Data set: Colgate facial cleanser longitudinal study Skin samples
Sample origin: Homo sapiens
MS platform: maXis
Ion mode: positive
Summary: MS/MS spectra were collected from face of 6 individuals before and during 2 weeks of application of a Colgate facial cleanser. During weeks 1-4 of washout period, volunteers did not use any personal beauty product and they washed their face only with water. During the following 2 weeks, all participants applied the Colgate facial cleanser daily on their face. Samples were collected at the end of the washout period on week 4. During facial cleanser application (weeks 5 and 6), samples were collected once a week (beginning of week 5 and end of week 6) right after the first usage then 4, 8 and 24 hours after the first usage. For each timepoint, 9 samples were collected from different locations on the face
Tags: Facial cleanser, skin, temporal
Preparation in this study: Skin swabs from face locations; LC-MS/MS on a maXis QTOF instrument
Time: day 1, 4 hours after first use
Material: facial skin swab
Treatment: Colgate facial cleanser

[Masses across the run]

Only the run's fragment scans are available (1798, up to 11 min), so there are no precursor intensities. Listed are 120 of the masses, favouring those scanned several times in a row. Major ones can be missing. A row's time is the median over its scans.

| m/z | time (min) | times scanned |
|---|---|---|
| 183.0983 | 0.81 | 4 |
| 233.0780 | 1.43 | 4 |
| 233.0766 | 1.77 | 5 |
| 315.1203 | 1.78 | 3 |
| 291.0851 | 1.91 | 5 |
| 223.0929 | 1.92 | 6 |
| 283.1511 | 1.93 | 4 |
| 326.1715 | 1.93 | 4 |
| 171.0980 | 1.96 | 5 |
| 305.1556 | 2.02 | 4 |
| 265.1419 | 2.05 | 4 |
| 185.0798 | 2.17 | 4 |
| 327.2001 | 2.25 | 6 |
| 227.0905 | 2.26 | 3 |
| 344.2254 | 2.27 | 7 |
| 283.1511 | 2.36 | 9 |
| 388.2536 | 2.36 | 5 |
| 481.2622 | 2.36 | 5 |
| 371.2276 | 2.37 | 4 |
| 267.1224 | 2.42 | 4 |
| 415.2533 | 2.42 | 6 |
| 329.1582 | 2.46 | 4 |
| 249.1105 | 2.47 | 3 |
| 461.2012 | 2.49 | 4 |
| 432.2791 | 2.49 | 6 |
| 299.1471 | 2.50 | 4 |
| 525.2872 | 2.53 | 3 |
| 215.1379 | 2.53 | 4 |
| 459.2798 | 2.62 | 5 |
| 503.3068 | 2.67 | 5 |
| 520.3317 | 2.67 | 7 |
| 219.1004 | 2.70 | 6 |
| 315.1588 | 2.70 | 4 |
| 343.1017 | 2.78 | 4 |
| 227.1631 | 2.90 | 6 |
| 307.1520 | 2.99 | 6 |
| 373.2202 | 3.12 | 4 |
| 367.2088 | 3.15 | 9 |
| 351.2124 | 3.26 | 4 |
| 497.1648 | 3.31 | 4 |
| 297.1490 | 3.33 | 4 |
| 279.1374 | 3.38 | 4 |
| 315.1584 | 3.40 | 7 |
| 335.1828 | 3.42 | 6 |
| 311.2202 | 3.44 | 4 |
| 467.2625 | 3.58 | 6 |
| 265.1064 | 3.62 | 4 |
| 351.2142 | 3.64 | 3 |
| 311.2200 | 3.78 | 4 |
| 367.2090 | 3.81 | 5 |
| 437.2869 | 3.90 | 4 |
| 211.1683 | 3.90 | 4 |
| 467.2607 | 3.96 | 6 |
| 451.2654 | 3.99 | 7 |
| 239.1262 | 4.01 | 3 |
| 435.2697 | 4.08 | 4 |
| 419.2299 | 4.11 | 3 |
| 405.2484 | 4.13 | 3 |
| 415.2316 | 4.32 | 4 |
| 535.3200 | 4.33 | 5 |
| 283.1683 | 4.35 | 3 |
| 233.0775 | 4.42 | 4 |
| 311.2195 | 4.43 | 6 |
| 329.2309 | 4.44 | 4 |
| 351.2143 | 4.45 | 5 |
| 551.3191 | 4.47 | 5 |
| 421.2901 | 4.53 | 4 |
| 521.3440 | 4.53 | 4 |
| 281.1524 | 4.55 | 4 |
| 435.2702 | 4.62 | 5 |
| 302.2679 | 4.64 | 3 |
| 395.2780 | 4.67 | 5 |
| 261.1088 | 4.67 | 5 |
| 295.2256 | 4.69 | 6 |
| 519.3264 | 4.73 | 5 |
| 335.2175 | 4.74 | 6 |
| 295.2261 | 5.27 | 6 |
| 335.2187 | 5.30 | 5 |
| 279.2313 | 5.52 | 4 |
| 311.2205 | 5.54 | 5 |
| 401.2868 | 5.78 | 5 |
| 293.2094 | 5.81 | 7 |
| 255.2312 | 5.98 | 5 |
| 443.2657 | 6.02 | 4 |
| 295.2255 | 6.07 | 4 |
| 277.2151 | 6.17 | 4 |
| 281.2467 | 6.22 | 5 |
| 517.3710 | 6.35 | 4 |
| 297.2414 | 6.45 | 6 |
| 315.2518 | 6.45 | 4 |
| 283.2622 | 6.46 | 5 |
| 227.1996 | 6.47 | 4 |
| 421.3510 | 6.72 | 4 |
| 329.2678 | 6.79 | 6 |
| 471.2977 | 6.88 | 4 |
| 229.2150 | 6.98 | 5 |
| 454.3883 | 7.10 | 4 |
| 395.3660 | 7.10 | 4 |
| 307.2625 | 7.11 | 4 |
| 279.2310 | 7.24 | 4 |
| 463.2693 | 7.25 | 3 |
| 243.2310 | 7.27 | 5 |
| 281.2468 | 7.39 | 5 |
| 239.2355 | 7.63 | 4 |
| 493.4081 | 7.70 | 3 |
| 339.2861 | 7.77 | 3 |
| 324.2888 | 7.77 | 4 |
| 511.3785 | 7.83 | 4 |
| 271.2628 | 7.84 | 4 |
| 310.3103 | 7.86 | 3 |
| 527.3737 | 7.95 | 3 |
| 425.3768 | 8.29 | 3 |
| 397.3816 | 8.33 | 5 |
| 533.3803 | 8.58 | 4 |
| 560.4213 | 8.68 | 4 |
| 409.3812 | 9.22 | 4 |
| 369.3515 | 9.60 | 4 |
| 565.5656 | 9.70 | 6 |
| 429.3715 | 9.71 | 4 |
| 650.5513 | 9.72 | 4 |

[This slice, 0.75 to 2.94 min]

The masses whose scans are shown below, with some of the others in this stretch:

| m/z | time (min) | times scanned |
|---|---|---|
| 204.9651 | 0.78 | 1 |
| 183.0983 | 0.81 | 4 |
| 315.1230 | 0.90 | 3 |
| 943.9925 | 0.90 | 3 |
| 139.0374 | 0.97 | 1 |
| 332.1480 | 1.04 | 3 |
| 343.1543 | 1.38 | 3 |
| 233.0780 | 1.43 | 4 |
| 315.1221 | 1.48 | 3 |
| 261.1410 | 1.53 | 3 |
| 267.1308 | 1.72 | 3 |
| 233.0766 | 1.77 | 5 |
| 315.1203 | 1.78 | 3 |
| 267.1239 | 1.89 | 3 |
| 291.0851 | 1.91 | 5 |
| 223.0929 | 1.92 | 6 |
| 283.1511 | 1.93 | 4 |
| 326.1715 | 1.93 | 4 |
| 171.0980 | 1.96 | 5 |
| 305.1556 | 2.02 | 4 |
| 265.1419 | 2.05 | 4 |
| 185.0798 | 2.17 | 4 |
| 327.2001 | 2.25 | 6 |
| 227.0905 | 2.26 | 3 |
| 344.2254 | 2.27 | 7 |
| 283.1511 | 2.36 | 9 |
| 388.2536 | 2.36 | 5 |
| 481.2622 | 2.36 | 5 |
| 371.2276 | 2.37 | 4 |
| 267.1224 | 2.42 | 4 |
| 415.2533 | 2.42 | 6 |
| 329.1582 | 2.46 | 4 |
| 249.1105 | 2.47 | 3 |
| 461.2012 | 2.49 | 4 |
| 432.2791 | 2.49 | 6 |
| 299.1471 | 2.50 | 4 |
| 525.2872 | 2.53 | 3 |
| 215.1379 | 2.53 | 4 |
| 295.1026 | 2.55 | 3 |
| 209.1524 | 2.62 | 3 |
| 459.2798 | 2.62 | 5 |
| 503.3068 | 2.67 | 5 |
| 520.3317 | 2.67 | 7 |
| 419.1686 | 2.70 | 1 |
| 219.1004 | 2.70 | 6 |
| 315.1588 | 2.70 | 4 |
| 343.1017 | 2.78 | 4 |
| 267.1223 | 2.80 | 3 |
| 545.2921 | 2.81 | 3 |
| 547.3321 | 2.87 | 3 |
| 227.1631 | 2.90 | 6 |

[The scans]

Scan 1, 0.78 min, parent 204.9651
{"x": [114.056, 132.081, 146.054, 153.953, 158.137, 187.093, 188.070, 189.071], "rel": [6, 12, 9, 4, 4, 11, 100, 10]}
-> No confident match or formula.

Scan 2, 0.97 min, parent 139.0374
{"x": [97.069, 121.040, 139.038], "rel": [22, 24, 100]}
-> Tentative composition C7H7O3+. May be an in-source fragment.

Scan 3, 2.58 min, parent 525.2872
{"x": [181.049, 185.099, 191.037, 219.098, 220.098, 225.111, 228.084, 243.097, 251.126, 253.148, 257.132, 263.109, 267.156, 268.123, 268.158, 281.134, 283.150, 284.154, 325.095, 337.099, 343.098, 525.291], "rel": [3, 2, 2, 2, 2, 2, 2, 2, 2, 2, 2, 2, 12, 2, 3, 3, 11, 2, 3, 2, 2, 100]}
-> Likely undecaethylene glycol, OCCOCCOCCOCCOCCOCCOCCOCCOCCOCCOCCO (C22H46O12, [M+Na]+). This ion alone may not settle the call. Estimated probability 0.73.
Peak assignments: 525.291 = C22H46NaO12+ (precursor); 263.109 = C9H20NaO7+; 257.132 = C20H17+; 225.111 = C12H17O4+; 181.049 = C9H9O4+

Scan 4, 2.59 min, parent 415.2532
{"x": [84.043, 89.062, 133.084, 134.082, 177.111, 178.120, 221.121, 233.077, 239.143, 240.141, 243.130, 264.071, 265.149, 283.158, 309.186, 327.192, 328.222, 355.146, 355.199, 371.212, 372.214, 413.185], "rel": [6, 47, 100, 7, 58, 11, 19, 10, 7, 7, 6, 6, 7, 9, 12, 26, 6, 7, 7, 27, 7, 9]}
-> Composition C18H39O10+; not identified further. May be an in-source fragment.

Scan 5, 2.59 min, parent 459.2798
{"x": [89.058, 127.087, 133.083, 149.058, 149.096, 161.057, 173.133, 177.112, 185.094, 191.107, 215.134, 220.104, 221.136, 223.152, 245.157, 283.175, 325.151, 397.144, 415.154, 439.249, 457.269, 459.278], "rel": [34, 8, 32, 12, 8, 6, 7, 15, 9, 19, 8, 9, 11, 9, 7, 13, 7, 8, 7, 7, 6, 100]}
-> Tentative composition C20H43O11+. This scan alone may not settle the call.

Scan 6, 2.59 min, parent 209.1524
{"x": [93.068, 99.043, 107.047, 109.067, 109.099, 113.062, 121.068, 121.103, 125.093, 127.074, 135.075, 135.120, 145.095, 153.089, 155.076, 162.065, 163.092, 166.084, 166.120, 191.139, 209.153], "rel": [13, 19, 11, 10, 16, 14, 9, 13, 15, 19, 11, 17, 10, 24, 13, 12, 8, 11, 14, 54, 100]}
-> Composition C13H21O2+; not identified further. This scan alone may not settle the call.

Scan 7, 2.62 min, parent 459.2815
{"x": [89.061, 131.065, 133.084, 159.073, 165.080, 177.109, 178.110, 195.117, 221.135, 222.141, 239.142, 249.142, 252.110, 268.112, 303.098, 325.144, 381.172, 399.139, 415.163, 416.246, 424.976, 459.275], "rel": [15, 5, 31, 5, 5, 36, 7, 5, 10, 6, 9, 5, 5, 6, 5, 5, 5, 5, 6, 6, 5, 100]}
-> Tentative composition C20H43O11+. May be an in-source fragment.

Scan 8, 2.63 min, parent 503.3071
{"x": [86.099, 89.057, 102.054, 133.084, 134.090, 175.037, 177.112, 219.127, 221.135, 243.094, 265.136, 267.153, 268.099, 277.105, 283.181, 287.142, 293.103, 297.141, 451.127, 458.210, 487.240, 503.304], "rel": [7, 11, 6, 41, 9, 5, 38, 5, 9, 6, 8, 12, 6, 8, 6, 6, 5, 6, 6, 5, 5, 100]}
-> Likely undecaethylene glycol, OCCOCCOCCOCCOCCOCCOCCOCCOCCOCCOCCO (C22H46O12, [M+H]+).

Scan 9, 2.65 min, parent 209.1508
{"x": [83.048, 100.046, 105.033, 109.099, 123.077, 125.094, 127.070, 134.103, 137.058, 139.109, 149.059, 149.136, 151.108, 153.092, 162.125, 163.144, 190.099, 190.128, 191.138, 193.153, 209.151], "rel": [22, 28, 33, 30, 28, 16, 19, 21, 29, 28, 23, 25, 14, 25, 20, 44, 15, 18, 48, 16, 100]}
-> Tentative composition C11H22NaO2+. This scan alone may not settle the call.

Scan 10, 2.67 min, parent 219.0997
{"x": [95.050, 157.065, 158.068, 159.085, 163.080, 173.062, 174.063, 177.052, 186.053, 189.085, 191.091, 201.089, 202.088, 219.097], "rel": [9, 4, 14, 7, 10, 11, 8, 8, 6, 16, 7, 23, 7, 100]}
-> Losses from the precursor: H2O to 201.089. Small ions: 95.050 C6H7O+.

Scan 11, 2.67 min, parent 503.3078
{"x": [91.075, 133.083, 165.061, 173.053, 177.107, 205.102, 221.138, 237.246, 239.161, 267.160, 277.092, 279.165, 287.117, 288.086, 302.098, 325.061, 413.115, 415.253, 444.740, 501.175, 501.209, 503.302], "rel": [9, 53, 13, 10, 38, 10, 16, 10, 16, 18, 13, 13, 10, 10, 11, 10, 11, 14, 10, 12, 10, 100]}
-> Composition C22H47O12+; not identified further. This scan alone may not settle the call. Much of the strong signal is not assigned to this ion.

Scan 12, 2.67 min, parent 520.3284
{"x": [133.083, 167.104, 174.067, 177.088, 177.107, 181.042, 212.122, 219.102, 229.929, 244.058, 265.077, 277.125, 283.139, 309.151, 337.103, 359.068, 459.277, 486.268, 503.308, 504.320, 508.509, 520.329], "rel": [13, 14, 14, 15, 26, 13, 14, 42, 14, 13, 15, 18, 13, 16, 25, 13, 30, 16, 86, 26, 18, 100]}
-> Comes out with scan 8, and together they fit one molecule, C22H46O12, as [M+H]+ there and [M+NH4]+ here. So this ion is probably C22H50NO12+.

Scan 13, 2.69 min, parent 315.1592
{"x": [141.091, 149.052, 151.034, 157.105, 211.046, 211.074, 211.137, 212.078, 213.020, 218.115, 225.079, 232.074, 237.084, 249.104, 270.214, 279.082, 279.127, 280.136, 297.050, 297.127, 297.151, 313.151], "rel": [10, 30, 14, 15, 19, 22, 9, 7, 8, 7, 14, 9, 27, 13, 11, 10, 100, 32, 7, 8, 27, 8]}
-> Tentative composition C19H23O4+. Much of the strong signal is not assigned to this ion.

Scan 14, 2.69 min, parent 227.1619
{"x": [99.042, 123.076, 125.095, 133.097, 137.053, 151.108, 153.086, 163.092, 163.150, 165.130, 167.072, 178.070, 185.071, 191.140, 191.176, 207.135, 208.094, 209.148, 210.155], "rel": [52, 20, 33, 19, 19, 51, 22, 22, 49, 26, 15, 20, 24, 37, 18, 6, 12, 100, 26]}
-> Composition C13H23O3+; not identified further. This scan alone may not settle the call. Much of the strong signal is not assigned to this ion.

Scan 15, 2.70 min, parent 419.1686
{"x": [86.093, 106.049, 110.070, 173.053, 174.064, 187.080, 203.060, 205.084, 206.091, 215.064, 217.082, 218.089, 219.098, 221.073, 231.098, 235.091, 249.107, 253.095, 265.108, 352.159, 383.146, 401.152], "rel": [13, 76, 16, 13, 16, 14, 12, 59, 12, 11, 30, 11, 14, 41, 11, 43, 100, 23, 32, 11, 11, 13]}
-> Composition C22H27O8+; not identified further. This scan alone may not settle the call. Much of the strong signal is not assigned to this ion.

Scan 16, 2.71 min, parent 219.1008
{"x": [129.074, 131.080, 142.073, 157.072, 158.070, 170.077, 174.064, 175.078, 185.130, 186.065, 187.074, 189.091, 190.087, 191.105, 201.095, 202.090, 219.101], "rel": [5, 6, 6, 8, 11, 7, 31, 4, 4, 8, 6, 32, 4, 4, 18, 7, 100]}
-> Composition C13H15O3+; not identified further. This scan alone may not settle the call.

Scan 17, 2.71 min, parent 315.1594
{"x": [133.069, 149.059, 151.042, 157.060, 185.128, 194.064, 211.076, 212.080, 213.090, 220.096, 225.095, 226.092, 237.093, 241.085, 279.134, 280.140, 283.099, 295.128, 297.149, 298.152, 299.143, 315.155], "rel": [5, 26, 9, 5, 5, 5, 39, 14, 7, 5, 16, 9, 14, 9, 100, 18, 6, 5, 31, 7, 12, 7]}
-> Ion C19H23O4+, likely [M+H]+ of C19H22O4; structure open.

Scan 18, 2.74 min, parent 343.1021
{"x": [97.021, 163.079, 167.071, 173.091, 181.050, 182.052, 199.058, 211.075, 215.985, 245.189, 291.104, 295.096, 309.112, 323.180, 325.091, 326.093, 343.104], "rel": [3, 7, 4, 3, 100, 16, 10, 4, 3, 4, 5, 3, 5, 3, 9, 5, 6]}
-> Ion C15H19O9+, likely [M+H]+ of C15H18O9; structure open. This scan alone may not settle the call. Estimated probability 0.77.
Peak assignments: 343.104 = C15H19O9+ (precursor); 325.091 = C15H17O8+; 199.058 = C9H11O5+; 181.050 = C9H9O4+; 167.071 = C9H11O3+

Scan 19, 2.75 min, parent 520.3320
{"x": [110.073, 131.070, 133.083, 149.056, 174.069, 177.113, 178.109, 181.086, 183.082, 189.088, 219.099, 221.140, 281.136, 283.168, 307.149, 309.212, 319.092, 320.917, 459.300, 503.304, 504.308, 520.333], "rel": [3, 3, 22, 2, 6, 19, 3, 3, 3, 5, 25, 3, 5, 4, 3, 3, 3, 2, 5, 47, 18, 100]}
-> Appears at about the same time as scan 8, and the two masses fit one molecule, C22H46O12, as [M+H]+ there and [M+NH4]+ here. That would make the ion C22H50NO12+.

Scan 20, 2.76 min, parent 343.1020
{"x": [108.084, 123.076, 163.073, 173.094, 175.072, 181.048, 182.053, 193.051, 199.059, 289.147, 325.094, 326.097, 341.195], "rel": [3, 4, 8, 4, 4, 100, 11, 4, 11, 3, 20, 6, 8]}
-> Ion C15H19O9+, likely [M+H]+ of C15H18O9; structure open. This scan alone may not settle the call. Estimated probability 0.77.
Peak assignments: 325.094 = C15H17O8+; 199.059 = C9H11O5+; 181.048 = C9H9O4+

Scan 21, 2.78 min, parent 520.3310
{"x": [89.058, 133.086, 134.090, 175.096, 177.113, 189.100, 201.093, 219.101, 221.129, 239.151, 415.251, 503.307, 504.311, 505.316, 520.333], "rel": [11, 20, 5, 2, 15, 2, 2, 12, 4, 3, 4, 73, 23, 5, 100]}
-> Comes out with scan 8, and together they fit one molecule, C22H46O12, as [M+H]+ there and [M+NH4]+ here. Likely undecaethylene glycol, OCCOCCOCCOCCOCCOCCOCCOCCOCCOCCOCCO (C22H46O12, [M+NH4]+). Estimated probability 0.82. Class: Organooxygen compounds.
Ranked candidates for C22H46O12 [M+NH4]+: undecaethylene glycol, OCCOCCOCCOCCOCCOCCOCCOCCOCCOCCOCCO (0.82); not listed (0.18)
Peak assignments: 520.333 = C22H50NO12+ (precursor); 503.307 = C22H47O12+; 415.251 = C18H39O10+ (*OCCOCCOCCOCCOCCOCCOCCOCCOCCO); 219.101 = C13H15O3+; 177.113 = C8H17O4+ (*CCOCCOCCOCCO); 133.086 = C6H13O3+ (*CCOCCOCCO); 89.058 = C4H9O2+ (*CCOCCO)

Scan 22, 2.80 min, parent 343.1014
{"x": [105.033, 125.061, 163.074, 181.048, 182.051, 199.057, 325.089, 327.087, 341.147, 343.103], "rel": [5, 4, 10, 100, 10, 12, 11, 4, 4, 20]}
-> Ion C15H19O9+, likely [M+H]+ of C15H18O9; structure open. This scan alone may not settle the call. Estimated probability 0.74.
Peak assignments: 343.103 = C15H19O9+ (precursor); 325.089 = C15H17O8+; 181.048 = C9H9O4+; 163.074 = C10H11O2+; 105.033 = C7H5O+

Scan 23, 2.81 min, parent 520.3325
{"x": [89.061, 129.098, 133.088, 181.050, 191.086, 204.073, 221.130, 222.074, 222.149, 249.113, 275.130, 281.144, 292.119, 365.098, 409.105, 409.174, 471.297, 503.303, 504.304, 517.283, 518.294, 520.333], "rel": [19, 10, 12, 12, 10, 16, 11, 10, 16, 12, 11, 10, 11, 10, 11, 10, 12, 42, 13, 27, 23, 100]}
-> Comes out with scan 8, and together they fit one molecule, C22H46O12, as [M+H]+ there and [M+NH4]+ here. That would make the ion C22H50NO12+.

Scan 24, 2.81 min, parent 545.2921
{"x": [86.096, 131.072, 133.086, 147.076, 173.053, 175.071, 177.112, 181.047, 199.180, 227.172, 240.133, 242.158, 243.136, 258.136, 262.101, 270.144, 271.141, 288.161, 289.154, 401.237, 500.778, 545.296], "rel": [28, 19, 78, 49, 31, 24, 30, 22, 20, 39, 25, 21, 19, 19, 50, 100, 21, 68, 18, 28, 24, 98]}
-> Small ions: 86.096 C5H12N+. Possible markers: 86.096 (leucine or isoleucine immonium).

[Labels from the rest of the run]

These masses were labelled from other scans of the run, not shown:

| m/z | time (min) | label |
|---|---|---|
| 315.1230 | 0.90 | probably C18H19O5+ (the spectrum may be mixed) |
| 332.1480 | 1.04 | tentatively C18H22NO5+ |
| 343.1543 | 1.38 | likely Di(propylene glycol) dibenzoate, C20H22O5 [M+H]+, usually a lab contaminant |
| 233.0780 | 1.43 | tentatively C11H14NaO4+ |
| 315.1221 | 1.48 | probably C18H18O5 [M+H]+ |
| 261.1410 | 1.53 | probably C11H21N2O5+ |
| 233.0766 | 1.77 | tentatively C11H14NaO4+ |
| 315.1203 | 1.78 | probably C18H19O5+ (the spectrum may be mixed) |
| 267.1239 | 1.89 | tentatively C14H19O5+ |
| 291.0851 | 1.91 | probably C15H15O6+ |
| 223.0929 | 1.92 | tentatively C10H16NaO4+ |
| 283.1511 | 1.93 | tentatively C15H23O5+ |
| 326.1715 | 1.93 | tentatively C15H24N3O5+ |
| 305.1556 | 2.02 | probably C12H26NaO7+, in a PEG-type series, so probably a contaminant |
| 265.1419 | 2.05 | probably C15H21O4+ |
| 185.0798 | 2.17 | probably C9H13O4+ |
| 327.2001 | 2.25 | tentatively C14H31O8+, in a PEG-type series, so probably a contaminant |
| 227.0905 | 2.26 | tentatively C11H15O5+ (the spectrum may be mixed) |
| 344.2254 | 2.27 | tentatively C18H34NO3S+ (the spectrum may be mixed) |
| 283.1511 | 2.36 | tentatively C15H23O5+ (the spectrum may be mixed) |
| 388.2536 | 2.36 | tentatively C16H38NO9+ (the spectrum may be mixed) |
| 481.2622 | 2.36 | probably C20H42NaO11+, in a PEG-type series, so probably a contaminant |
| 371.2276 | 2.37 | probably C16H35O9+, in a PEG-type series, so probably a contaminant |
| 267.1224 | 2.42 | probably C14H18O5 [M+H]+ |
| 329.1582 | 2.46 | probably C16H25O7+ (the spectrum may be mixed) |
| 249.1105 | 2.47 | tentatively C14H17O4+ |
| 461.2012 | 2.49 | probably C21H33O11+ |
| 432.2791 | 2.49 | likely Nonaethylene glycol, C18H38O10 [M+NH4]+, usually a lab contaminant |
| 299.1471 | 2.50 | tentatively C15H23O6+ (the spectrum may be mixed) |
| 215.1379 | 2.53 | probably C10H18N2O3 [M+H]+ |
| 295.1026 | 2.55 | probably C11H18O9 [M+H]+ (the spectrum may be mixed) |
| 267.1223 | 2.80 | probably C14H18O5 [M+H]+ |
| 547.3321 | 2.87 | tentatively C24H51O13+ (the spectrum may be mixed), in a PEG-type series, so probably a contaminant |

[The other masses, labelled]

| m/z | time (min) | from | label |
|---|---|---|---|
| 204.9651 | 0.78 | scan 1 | not assigned |
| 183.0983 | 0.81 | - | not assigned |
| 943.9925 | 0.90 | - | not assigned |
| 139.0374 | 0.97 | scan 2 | tentatively C7H7O3+ |
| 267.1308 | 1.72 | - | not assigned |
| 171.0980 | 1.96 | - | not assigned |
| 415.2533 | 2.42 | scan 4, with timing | probably [M+H]+ of the molecule that gives 432.2791 (likely Nonaethylene glycol), usually a lab contaminant |
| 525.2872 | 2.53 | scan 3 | likely undecaethylene glycol, C22H46O12 [M+Na]+, usually a lab contaminant |
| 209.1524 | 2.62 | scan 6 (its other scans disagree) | probably C13H21O2+ |
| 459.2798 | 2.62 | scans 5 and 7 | tentatively C20H43O11+, in a PEG-type series, so probably a contaminant |
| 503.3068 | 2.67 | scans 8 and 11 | likely undecaethylene glycol, C22H46O12 [M+H]+, usually a lab contaminant |
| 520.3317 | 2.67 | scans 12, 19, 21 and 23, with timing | probably [M+NH4]+ of the molecule that gives 503.3068 (likely undecaethylene glycol), usually a lab contaminant |
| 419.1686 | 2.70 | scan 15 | probably C22H27O8+ (the spectrum may be mixed) |
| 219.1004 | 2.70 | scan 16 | probably C13H15O3+ |
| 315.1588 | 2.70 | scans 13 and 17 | probably C19H22O4 [M+H]+ |
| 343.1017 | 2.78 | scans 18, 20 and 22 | probably C15H18O9 [M+H]+ |
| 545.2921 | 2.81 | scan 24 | not assigned |
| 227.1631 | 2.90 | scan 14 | probably C13H23O3+ (the spectrum may be mixed) |

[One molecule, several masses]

- At 2.49 min, 2 masses probably come from one molecule, likely Nonaethylene glycol (C18H38O10), usually a lab contaminant: 432.2791 [M+NH4]+ and 415.2533 [M+H]+.
- At 2.67 min, 2 masses probably come from one molecule, likely undecaethylene glycol (C22H46O12), usually a lab contaminant: 503.3068 [M+H]+ and 520.3317 [M+NH4]+.